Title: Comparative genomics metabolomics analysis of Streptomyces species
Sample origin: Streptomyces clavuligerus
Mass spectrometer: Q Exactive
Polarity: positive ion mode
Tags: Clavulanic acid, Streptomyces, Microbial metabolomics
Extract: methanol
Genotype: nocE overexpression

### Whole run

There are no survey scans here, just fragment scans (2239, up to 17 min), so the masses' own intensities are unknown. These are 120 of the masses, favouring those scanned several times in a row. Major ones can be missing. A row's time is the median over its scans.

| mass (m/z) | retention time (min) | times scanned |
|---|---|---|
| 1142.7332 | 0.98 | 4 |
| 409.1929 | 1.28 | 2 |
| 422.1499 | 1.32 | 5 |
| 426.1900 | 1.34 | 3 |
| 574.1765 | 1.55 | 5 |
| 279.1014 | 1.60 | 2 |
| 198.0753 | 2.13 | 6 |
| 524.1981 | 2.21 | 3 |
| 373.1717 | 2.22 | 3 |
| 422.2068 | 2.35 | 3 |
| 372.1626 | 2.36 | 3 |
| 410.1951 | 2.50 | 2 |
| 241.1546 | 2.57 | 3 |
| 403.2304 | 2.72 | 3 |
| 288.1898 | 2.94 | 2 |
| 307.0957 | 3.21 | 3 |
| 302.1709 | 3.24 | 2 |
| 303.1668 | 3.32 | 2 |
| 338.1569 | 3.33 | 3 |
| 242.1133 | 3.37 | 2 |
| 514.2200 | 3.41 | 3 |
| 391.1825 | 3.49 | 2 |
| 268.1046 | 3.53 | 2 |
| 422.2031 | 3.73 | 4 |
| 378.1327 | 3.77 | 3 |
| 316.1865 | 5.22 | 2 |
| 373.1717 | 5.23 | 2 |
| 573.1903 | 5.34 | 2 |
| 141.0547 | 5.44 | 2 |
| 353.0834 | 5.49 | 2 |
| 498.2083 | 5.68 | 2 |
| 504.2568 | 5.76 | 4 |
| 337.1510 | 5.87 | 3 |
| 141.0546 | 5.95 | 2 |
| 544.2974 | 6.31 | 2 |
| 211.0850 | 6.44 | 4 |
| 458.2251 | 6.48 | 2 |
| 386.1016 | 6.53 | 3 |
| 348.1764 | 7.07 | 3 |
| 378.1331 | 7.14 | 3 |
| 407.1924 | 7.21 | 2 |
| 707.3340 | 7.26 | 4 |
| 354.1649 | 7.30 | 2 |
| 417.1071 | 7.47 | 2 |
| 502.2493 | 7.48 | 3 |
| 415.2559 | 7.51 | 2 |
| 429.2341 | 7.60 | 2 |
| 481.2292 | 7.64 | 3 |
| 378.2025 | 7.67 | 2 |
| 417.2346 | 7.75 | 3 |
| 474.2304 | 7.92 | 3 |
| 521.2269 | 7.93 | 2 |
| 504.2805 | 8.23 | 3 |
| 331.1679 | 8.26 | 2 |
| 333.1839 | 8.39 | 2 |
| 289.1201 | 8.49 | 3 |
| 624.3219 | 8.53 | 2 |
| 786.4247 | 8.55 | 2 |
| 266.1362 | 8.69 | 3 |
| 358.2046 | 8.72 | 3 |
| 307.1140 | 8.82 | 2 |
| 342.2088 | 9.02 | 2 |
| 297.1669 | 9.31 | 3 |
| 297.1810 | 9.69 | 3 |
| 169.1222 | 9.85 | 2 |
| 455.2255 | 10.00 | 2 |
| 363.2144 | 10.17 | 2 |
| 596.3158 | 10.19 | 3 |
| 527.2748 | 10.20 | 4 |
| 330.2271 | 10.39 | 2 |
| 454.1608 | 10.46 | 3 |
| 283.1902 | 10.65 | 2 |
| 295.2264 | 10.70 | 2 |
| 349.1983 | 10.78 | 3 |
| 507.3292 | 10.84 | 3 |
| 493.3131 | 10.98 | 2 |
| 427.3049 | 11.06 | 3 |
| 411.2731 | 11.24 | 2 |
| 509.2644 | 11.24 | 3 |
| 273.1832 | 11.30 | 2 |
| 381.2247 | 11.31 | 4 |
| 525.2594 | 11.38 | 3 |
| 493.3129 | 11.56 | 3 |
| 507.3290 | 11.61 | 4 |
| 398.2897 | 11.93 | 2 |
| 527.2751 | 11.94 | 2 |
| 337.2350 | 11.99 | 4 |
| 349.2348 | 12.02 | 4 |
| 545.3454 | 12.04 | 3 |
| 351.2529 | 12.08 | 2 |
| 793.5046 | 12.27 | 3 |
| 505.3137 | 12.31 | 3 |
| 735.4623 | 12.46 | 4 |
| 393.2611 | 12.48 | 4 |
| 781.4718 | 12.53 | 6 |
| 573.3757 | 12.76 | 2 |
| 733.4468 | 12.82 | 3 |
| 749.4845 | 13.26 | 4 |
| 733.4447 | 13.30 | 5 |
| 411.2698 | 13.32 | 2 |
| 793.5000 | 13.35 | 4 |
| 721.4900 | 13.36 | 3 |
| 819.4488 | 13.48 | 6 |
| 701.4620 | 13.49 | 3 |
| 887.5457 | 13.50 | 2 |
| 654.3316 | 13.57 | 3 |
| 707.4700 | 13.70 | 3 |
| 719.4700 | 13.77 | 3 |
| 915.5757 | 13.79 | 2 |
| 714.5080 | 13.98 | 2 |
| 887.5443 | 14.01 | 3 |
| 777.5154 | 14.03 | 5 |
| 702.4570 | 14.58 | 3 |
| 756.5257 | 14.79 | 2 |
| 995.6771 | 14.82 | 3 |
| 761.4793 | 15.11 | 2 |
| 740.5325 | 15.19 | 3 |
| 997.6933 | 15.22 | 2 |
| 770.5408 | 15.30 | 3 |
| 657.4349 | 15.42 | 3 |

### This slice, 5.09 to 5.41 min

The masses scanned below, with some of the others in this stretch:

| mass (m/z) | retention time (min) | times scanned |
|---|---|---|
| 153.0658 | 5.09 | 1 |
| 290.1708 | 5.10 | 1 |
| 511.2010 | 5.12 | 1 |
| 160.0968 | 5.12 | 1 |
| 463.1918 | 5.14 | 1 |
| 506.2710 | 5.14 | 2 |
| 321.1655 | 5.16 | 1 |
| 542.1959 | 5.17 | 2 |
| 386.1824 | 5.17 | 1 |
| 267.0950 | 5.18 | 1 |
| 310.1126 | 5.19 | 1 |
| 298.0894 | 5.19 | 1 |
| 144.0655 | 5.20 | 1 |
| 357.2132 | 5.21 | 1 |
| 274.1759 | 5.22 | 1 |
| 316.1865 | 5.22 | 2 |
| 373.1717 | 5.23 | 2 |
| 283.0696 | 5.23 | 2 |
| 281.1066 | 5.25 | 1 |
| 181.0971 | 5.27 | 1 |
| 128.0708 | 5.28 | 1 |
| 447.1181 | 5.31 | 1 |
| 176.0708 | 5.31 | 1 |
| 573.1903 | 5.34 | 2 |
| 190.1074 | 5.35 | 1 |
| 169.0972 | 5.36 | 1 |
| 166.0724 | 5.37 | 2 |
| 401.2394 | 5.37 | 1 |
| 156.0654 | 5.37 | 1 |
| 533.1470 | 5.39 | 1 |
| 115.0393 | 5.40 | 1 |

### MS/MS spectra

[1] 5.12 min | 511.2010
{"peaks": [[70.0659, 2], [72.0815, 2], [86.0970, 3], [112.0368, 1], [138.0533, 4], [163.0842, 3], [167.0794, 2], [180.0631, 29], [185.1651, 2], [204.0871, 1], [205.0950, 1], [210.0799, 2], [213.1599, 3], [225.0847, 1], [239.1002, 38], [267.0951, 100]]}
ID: Tentative composition C20H32N4NaO10+.
Fragment ions: 138.0533 C5H9NNaO2+; 180.0631 C7H11NNaO3+; 239.1002 C9H16N2NaO4+; 267.0951 C10H16N2NaO5+

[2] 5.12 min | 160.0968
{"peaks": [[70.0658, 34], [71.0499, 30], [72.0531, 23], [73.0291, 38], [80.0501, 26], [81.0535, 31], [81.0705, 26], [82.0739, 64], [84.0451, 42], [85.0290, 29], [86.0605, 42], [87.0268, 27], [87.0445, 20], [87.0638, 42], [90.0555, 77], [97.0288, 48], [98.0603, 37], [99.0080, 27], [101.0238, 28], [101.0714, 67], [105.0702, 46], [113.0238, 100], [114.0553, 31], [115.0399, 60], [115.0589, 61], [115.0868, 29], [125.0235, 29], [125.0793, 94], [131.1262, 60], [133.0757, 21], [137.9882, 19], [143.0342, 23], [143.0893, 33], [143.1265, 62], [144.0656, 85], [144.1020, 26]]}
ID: C7H14NO3+; most likely C7H13NO3 as [M+H]+. No structure assigned. Much of the strong signal is not assigned to this ion.

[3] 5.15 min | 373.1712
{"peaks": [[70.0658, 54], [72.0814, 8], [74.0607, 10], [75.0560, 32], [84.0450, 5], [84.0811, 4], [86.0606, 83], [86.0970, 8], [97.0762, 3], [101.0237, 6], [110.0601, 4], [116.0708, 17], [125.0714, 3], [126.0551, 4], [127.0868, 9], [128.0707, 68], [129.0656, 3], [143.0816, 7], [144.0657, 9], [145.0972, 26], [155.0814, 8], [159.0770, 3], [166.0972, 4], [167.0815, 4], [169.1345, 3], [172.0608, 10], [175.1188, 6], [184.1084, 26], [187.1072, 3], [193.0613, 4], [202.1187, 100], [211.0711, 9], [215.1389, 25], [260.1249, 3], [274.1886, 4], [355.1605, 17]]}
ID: Tentative composition C15H25N4O7+.
Fragment ions: 70.0658 C4H8N+; 72.0814 C4H10N+; 74.0607 C3H8NO+; 75.0560 C2H7N2O+; 84.0450 C4H6NO+; 84.0811 C5H10N+; 86.0606 C4H8NO+; 86.0970 C5H12N+; 101.0237 C4H5O3+; 110.0601 C6H8NO+; 116.0708 C5H10NO2+; 126.0551 C6H8NO2+; 127.0868 C6H11N2O+; 128.0707 C6H10NO2+; 143.0816 C6H11N2O2+; 144.0657 C6H10NO3+; 145.0972 C6H13N2O2+; 155.0814 C7H11N2O2+; 166.0972 C8H12N3O+; 172.0608 C7H10NO4+; 175.1188 C6H15N4O2+ (C9H10O5 lost); 184.1084 C8H14N3O2+ (C7H11NO5 lost); 193.0613 C9H9N2O3+ (C6H16N2O4 lost); 202.1187 C8H16N3O3+ (C7H9NO4 lost); 211.0711 C9H11N2O4+ (C6H14N2O3 lost); 215.1389 C10H19N2O3+ (C5H6N2O4 lost)

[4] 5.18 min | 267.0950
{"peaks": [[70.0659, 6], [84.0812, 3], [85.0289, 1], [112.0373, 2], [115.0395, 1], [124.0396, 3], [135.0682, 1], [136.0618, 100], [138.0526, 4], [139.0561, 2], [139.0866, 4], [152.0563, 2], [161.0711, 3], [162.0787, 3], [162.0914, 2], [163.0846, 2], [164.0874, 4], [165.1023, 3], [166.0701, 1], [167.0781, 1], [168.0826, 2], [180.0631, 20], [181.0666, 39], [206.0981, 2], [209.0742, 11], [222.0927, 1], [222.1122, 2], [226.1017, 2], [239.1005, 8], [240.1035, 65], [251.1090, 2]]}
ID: Tentative composition C10H16N2NaO5+. This ion alone may not settle the call.
Fragment ions: 70.0659 C4H8N+ (C6H8NNaO5 lost); 138.0526 C5H9NNaO2+ (C5H7NO3 lost); 139.0866 C7H11N2O+ (C3H5NaO4 lost); 180.0631 C7H11NNaO3+ (C3H5NO2 lost); 239.1005 C9H16N2NaO4+ (CO lost)

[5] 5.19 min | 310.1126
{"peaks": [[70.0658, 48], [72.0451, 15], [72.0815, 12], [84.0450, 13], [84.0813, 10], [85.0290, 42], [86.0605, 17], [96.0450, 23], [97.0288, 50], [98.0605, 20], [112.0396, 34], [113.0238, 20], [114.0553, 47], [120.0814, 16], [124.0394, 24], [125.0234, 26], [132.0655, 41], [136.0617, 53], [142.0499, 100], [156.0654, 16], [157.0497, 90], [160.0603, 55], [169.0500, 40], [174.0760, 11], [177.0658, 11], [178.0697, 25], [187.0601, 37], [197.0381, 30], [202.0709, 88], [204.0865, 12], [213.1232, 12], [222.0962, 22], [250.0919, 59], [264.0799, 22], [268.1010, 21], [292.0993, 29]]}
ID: C11H20NO9+; most likely C11H19NO9 as [M+H]+. No structure assigned.
Fragment ions: 70.0658 C4H8N+; 72.0451 C3H6NO+; 72.0815 C4H10N+; 84.0450 C4H6NO+; 84.0813 C5H10N+; 85.0290 C4H5O2+; 86.0605 C4H8NO+; 96.0450 C5H6NO+; 97.0288 C5H5O2+; 98.0605 C5H8NO+; 112.0396 C5H6NO2+ (C6H14O7 lost); 113.0238 C5H5O3+ (C6H15NO6 lost); 114.0553 C5H8NO2+ (C6H12O7 lost); 120.0814 C8H10N+; 124.0394 C6H6NO2+; 125.0234 C6H5O3+; 132.0655 C5H10NO3+ (C6H10O6 lost); 142.0499 C6H8NO3+ (C5H12O6 lost); 156.0654 C7H10NO3+ (C4H10O6 lost); 157.0497 C7H9O4+ (C4H11NO5 lost); 160.0603 C6H10NO4+ (C5H10O5 lost); 169.0500 C8H9O4+; 174.0760 C7H12NO4+ (C4H8O5 lost); 187.0601 C8H11O5+ (C3H9NO4 lost); 202.0709 C8H12NO5+ (C3H8O4 lost); 204.0865 C8H14NO5+ (C3H6O4 lost); 250.0919 C9H16NO7+ (C2H4O2 lost)

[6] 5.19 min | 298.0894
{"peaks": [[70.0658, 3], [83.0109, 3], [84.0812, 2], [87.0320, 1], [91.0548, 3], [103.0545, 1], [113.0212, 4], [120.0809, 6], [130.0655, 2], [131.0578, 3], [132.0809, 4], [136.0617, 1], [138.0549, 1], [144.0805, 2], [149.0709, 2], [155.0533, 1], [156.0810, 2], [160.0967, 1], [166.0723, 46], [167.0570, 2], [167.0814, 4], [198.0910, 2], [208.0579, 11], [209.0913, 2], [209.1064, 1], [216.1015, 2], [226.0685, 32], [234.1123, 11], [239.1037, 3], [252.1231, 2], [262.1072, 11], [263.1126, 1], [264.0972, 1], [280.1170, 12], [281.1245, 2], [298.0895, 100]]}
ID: C11H17NNaO7+; most likely C11H17NO7 as [M+Na]+. No structure assigned.

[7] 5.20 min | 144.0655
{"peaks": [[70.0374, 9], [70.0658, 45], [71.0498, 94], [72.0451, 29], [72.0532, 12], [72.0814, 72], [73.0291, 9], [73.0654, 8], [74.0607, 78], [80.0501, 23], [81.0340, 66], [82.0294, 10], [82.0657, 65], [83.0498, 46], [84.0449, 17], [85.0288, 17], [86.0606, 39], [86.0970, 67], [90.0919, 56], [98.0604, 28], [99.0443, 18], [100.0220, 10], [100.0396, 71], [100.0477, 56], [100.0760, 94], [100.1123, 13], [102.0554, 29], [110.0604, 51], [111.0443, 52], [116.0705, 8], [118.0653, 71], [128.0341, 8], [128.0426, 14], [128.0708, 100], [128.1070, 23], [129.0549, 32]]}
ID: Composition C6H10NO3+; not identified further.
Fragment ions: 70.0658 C4H8N+ (C2H2O3 lost); 71.0498 C4H7O+ (C2H3NO2 lost); 72.0451 C3H6NO+ (C3H4O2 lost); 72.0814 C4H10N+ (C2O3 lost); 73.0291 C3H5O2+ (C3H5NO lost); 73.0654 C4H9O+ (C2HNO2 lost); 74.0607 C3H8NO+ (C3H2O2 lost); 80.0501 C5H6N+ (CH2O2 + H2O lost); 81.0340 C5H5O+ (CH5NO2 lost); 82.0294 C4H4NO+ (C2H6O2 lost); 82.0657 C5H8N+ (CH2O3 lost); 83.0498 C5H7O+ (CH3NO2 lost); 84.0449 C4H6NO+ (C2H4O2 lost); 85.0288 C4H5O2+ (C2H5NO lost); 86.0606 C4H8NO+ (C2H2O2 lost); 98.0604 C5H8NO+ (CH2O2 lost); 99.0443 C5H7O2+ (CH3NO lost); 100.0396 C4H6NO2+ (C2H4O lost); 100.0760 C5H10NO+ (CO2 lost); 102.0554 C4H8NO2+ (C2H2O lost); 116.0705 C5H10NO2+ (CO lost); 128.0341 C5H6NO3+ (CH4 lost)

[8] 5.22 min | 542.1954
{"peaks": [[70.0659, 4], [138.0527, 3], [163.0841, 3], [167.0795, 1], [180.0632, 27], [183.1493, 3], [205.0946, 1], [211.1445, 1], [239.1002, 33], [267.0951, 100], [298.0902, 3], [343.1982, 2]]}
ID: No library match. Ranked ion formulas (unconfirmed): C27H32N3O7S+, score 0.14; C21H33N3NaO12+, score 0.09.

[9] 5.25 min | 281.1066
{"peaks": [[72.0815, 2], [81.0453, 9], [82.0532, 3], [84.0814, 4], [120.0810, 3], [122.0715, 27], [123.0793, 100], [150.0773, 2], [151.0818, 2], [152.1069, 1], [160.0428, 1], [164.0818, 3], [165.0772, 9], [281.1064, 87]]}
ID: [M+H]+ of C12H16N4O2S; best candidate, uncertain: Cc1ncc(Cn2c(C)c(CCO)sc2=O)c(N)n1.
Fragment ions: 81.0453 C4H5N2+; 122.0715 C6H8N3+ (C6H9NO2S lost); 123.0793 C6H9N3+•; 165.0772 C7H9N4O+ (C5H8OS lost); 281.1064 C12H17N4O2S+ precursor
Candidates for C12H16N4O2S [M+H]+, with the chance of each: 0.66 Cc1ncc(Cn2c(C)c(CCO)sc2=O)c(N)n1; 0.34 something else

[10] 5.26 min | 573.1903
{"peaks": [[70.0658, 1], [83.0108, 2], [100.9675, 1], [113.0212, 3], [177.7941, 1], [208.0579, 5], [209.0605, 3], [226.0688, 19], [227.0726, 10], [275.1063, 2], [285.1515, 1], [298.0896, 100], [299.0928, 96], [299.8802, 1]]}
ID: C22H34N2NaO14+; most likely C11H17NO7 as [2M+Na]+. No structure assigned. This ion alone may not settle the call.
Fragment ions: 208.0579 C8H11NNaO4+; 226.0688 C8H13NNaO5+; 227.0726 C17H9N+•; 298.0896 C11H17NNaO7+; 299.0928 C17H15O5+

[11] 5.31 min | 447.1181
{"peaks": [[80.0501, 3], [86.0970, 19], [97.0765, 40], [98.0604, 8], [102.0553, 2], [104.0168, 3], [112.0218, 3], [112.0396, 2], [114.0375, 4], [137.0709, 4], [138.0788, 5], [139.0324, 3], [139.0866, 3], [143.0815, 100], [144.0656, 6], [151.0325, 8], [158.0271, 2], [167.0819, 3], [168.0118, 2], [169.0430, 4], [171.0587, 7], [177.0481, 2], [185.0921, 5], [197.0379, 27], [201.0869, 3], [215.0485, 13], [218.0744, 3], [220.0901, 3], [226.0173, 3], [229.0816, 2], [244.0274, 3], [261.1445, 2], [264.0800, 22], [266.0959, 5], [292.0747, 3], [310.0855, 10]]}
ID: [M+H]+ of C16H22N4O9S; best candidate, uncertain: Cephamycin C, COC1(NC(=O)CCCC(N)C(=O)O)C(=O)N2C(C(=O)O)=C(COC(N)=O)CSC21.
Fragment ions: 86.0970 C5H12N+; 97.0765 C5H9N2+; 98.0604 C5H8NO+; 137.0709 C7H9N2O+; 143.0815 C6H11N2O2+; 144.0656 C6H10NO3+; 151.0325 C7H7N2S+; 171.0587 C7H11N2OS+; 185.0921 C8H13N2O3+; 264.0800 C12H14N3O2S+ (C4H9NO7 lost); 266.0959 C12H16N3O2S+ (C4H7NO7 lost); 310.0855 C13H16N3O4S+ (C3H7NO5 lost)
Candidates for C16H22N4O9S [M+H]+, with the chance of each: 0.69 Cephamycin C, COC1(NC(=O)CCCC(N)C(=O)O)C(=O)N2C(C(=O)O)=C(COC(N)=O)CSC21; 0.31 something else

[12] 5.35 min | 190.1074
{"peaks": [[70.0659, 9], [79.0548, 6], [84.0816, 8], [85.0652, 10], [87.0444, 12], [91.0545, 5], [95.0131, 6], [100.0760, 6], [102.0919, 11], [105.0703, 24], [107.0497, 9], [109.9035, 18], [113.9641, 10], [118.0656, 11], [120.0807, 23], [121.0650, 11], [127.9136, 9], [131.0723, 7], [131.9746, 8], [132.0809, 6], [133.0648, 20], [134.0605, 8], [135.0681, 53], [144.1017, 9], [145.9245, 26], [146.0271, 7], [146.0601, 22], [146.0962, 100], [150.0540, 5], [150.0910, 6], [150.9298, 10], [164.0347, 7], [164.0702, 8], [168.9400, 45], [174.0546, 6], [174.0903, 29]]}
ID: Composition C8H16NO4+; not identified further. This scan alone may not settle the call. Much of the strong signal is not assigned to this ion.

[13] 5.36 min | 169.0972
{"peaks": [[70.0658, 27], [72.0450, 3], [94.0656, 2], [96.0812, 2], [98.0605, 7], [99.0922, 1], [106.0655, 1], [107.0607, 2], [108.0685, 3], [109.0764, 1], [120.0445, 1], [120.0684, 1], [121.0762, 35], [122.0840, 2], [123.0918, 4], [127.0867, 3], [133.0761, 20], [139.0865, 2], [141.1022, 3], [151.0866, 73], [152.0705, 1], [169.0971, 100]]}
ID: C8H13N2O2+; most likely C8H12N2O2 as [M+H]+. No structure assigned. Class: Diazines.
Fragment ions: 70.0658 C4H8N+ (C4H5NO2 lost); 98.0605 C5H8NO+ (C3H5NO lost); 121.0762 C7H9N2+ (CH4O2 lost); 123.0918 C7H11N2+ (CH2O2 lost); 127.0867 C6H11N2O+ (C2H2O lost); 133.0761 C8H9N2+ (2 H2O lost); 151.0866 C8H11N2O+ (H2O lost); 169.0971 C8H13N2O2+ precursor
Candidates for C8H12N2O2 [M+H]+, with the chance of each: 0.24 2-[5-(2-hydroxyethyl)pyrazin-2-yl]ethanol, OCCc1cnc(CCO)cn1; 0.15 2-[6-(2-hydroxyethyl)pyrazin-2-yl]ethanol, OCCc1cncc(CCO)n1; 0.04 2-[3-(2-hydroxyethyl)pyrazin-2-yl]ethanol, OCCc1nccnc1CCO; 0.57 something else

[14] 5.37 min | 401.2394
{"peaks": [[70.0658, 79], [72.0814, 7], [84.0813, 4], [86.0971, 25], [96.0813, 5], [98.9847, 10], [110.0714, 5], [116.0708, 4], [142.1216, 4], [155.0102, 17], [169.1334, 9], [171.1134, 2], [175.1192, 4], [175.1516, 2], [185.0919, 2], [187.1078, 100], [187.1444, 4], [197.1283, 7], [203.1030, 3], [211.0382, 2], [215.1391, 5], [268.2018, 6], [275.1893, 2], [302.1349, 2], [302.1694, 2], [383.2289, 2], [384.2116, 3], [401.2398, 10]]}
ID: C18H33N4O6+; most likely C18H32N4O6 as [M+H]+. No structure assigned. Class: Polypeptides.
Fragment ions: 70.0658 C4H8N+; 72.0814 C4H10N+; 84.0813 C5H10N+; 86.0971 C5H12N+; 96.0813 C6H10N+; 110.0714 C5H8N3+; 116.0708 C5H10NO2+; 169.1334 C9H17N2O+; 175.1192 C6H15N4O2+; 187.1078 C8H15N2O3+; 187.1444 C9H19N2O2+; 197.1283 C10H17N2O2+; 215.1391 C10H19N2O3+ (C8H14N2O3 lost); 268.2018 C14H26N3O2+ (C4H7NO4 lost); 401.2398 C18H33N4O6+ precursor
Candidates for C18H32N4O6 [M+H]+, with the chance of each: 0.07 CC(C)CC(N)C(=O)NC(C(=O)N1CCCC1C(=O)NC(C)C(=O)O)C(C)O (in silico); 0.03 CCC(C)C(N)C(=O)NC(C(=O)N1CCCC1C(=O)NC(C)C(=O)O)C(C)O (in silico); 0.90 something else

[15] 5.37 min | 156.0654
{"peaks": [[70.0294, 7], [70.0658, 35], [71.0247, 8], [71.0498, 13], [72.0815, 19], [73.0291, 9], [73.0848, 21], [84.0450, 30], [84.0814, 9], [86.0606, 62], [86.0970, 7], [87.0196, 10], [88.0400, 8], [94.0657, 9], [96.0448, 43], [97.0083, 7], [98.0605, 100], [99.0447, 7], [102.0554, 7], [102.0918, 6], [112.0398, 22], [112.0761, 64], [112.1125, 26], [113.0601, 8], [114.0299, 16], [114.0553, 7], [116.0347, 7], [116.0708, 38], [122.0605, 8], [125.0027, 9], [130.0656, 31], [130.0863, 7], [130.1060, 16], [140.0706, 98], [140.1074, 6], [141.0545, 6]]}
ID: Composition C7H10NO3+; not identified further.
Fragment ions: 70.0294 C3H4NO+ (C4H6O2 lost); 70.0658 C4H8N+ (C3H2O3 lost); 71.0498 C4H7O+ (C3H3NO2 lost); 72.0815 C4H10N+ (C3O3 lost); 73.0291 C3H5O2+ (C4H5NO lost); 84.0450 C4H6NO+ (C3H4O2 lost); 84.0814 C5H10N+ (C2O3 lost); 86.0606 C4H8NO+ (C3H2O2 lost); 88.0400 C3H6NO2+ (C4H4O lost); 94.0657 C6H8N+ (CH2O3 lost); 96.0448 C5H6NO+ (C2H4O2 lost); 98.0605 C5H8NO+ (C2H2O2 lost); 99.0447 C5H7O2+ (C2H3NO lost); 102.0554 C4H8NO2+ (C3H2O lost); 112.0398 C5H6NO2+ (C2H4O lost); 112.0761 C6H10NO+ (CO2 lost); 113.0601 C6H9O2+ (HNCO lost); 114.0553 C5H8NO2+ (C2H2O lost); 116.0347 C4H6NO3+ (C3H4 lost)

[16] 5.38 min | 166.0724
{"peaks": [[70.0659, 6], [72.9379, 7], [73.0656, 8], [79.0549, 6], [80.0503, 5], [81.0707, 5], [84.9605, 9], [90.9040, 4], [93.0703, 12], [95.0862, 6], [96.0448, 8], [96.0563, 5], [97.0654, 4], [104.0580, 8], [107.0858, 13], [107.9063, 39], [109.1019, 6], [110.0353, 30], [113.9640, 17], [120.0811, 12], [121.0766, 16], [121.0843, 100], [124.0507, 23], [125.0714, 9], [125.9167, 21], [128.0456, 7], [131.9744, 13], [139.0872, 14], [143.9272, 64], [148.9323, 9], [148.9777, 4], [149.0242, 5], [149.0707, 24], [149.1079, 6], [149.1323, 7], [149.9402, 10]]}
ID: Tentative composition C6H8N5O+. This scan alone may not settle the call. Much of the strong signal is not assigned to this ion.

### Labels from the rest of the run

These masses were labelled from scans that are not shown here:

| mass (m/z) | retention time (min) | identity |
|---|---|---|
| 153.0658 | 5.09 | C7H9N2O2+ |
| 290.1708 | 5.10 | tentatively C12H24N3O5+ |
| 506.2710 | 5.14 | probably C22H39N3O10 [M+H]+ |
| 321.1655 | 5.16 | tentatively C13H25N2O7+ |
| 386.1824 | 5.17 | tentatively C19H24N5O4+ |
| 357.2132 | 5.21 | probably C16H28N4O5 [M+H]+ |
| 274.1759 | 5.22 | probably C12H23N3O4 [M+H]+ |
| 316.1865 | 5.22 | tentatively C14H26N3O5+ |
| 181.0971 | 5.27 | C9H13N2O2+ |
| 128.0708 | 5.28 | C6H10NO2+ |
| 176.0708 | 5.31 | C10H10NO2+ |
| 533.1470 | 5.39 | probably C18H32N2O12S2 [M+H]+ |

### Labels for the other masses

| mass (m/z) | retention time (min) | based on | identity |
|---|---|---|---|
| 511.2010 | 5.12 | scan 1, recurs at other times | tentatively C20H32N4NaO10+ (perhaps background, or a peak's tail) |
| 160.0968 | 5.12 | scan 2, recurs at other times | probably C7H13NO3 [M+H]+ (the spectrum may be mixed) (perhaps background, or a peak's tail) |
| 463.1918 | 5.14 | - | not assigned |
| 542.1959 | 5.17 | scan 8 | not assigned |
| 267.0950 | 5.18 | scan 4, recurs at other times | tentatively C10H16N2NaO5+ (perhaps background, or a peak's tail) |
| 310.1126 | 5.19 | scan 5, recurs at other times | probably C11H19NO9 [M+H]+ (perhaps background, or a peak's tail) |
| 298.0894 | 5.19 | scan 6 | probably C11H17NO7 [M+Na]+ |
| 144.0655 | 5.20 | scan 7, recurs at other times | C6H10NO3+ (perhaps background, or a peak's tail) |
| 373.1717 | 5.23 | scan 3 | tentatively C15H25N4O7+ |
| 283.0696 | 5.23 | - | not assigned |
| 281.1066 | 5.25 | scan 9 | tentatively Cc1ncc(Cn2c(C)c(CCO)sc2=O)c(N)n1, C12H16N4O2S [M+H]+ |
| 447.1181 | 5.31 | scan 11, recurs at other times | tentatively Cephamycin C, C16H22N4O9S [M+H]+ (perhaps background, or a peak's tail) |
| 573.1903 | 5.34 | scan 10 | probably C11H17NO7 [2M+Na]+ |
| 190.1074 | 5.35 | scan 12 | probably C8H16NO4+ (the spectrum may be mixed) |
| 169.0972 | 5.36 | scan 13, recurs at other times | probably C8H12N2O2 [M+H]+ (perhaps background, or a peak's tail) |
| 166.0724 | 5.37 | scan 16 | tentatively C6H8N5O+ (the spectrum may be mixed) |
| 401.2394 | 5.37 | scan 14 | probably C18H32N4O6 [M+H]+ |
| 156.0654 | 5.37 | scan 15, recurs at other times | C7H10NO3+ (perhaps background, or a peak's tail) |
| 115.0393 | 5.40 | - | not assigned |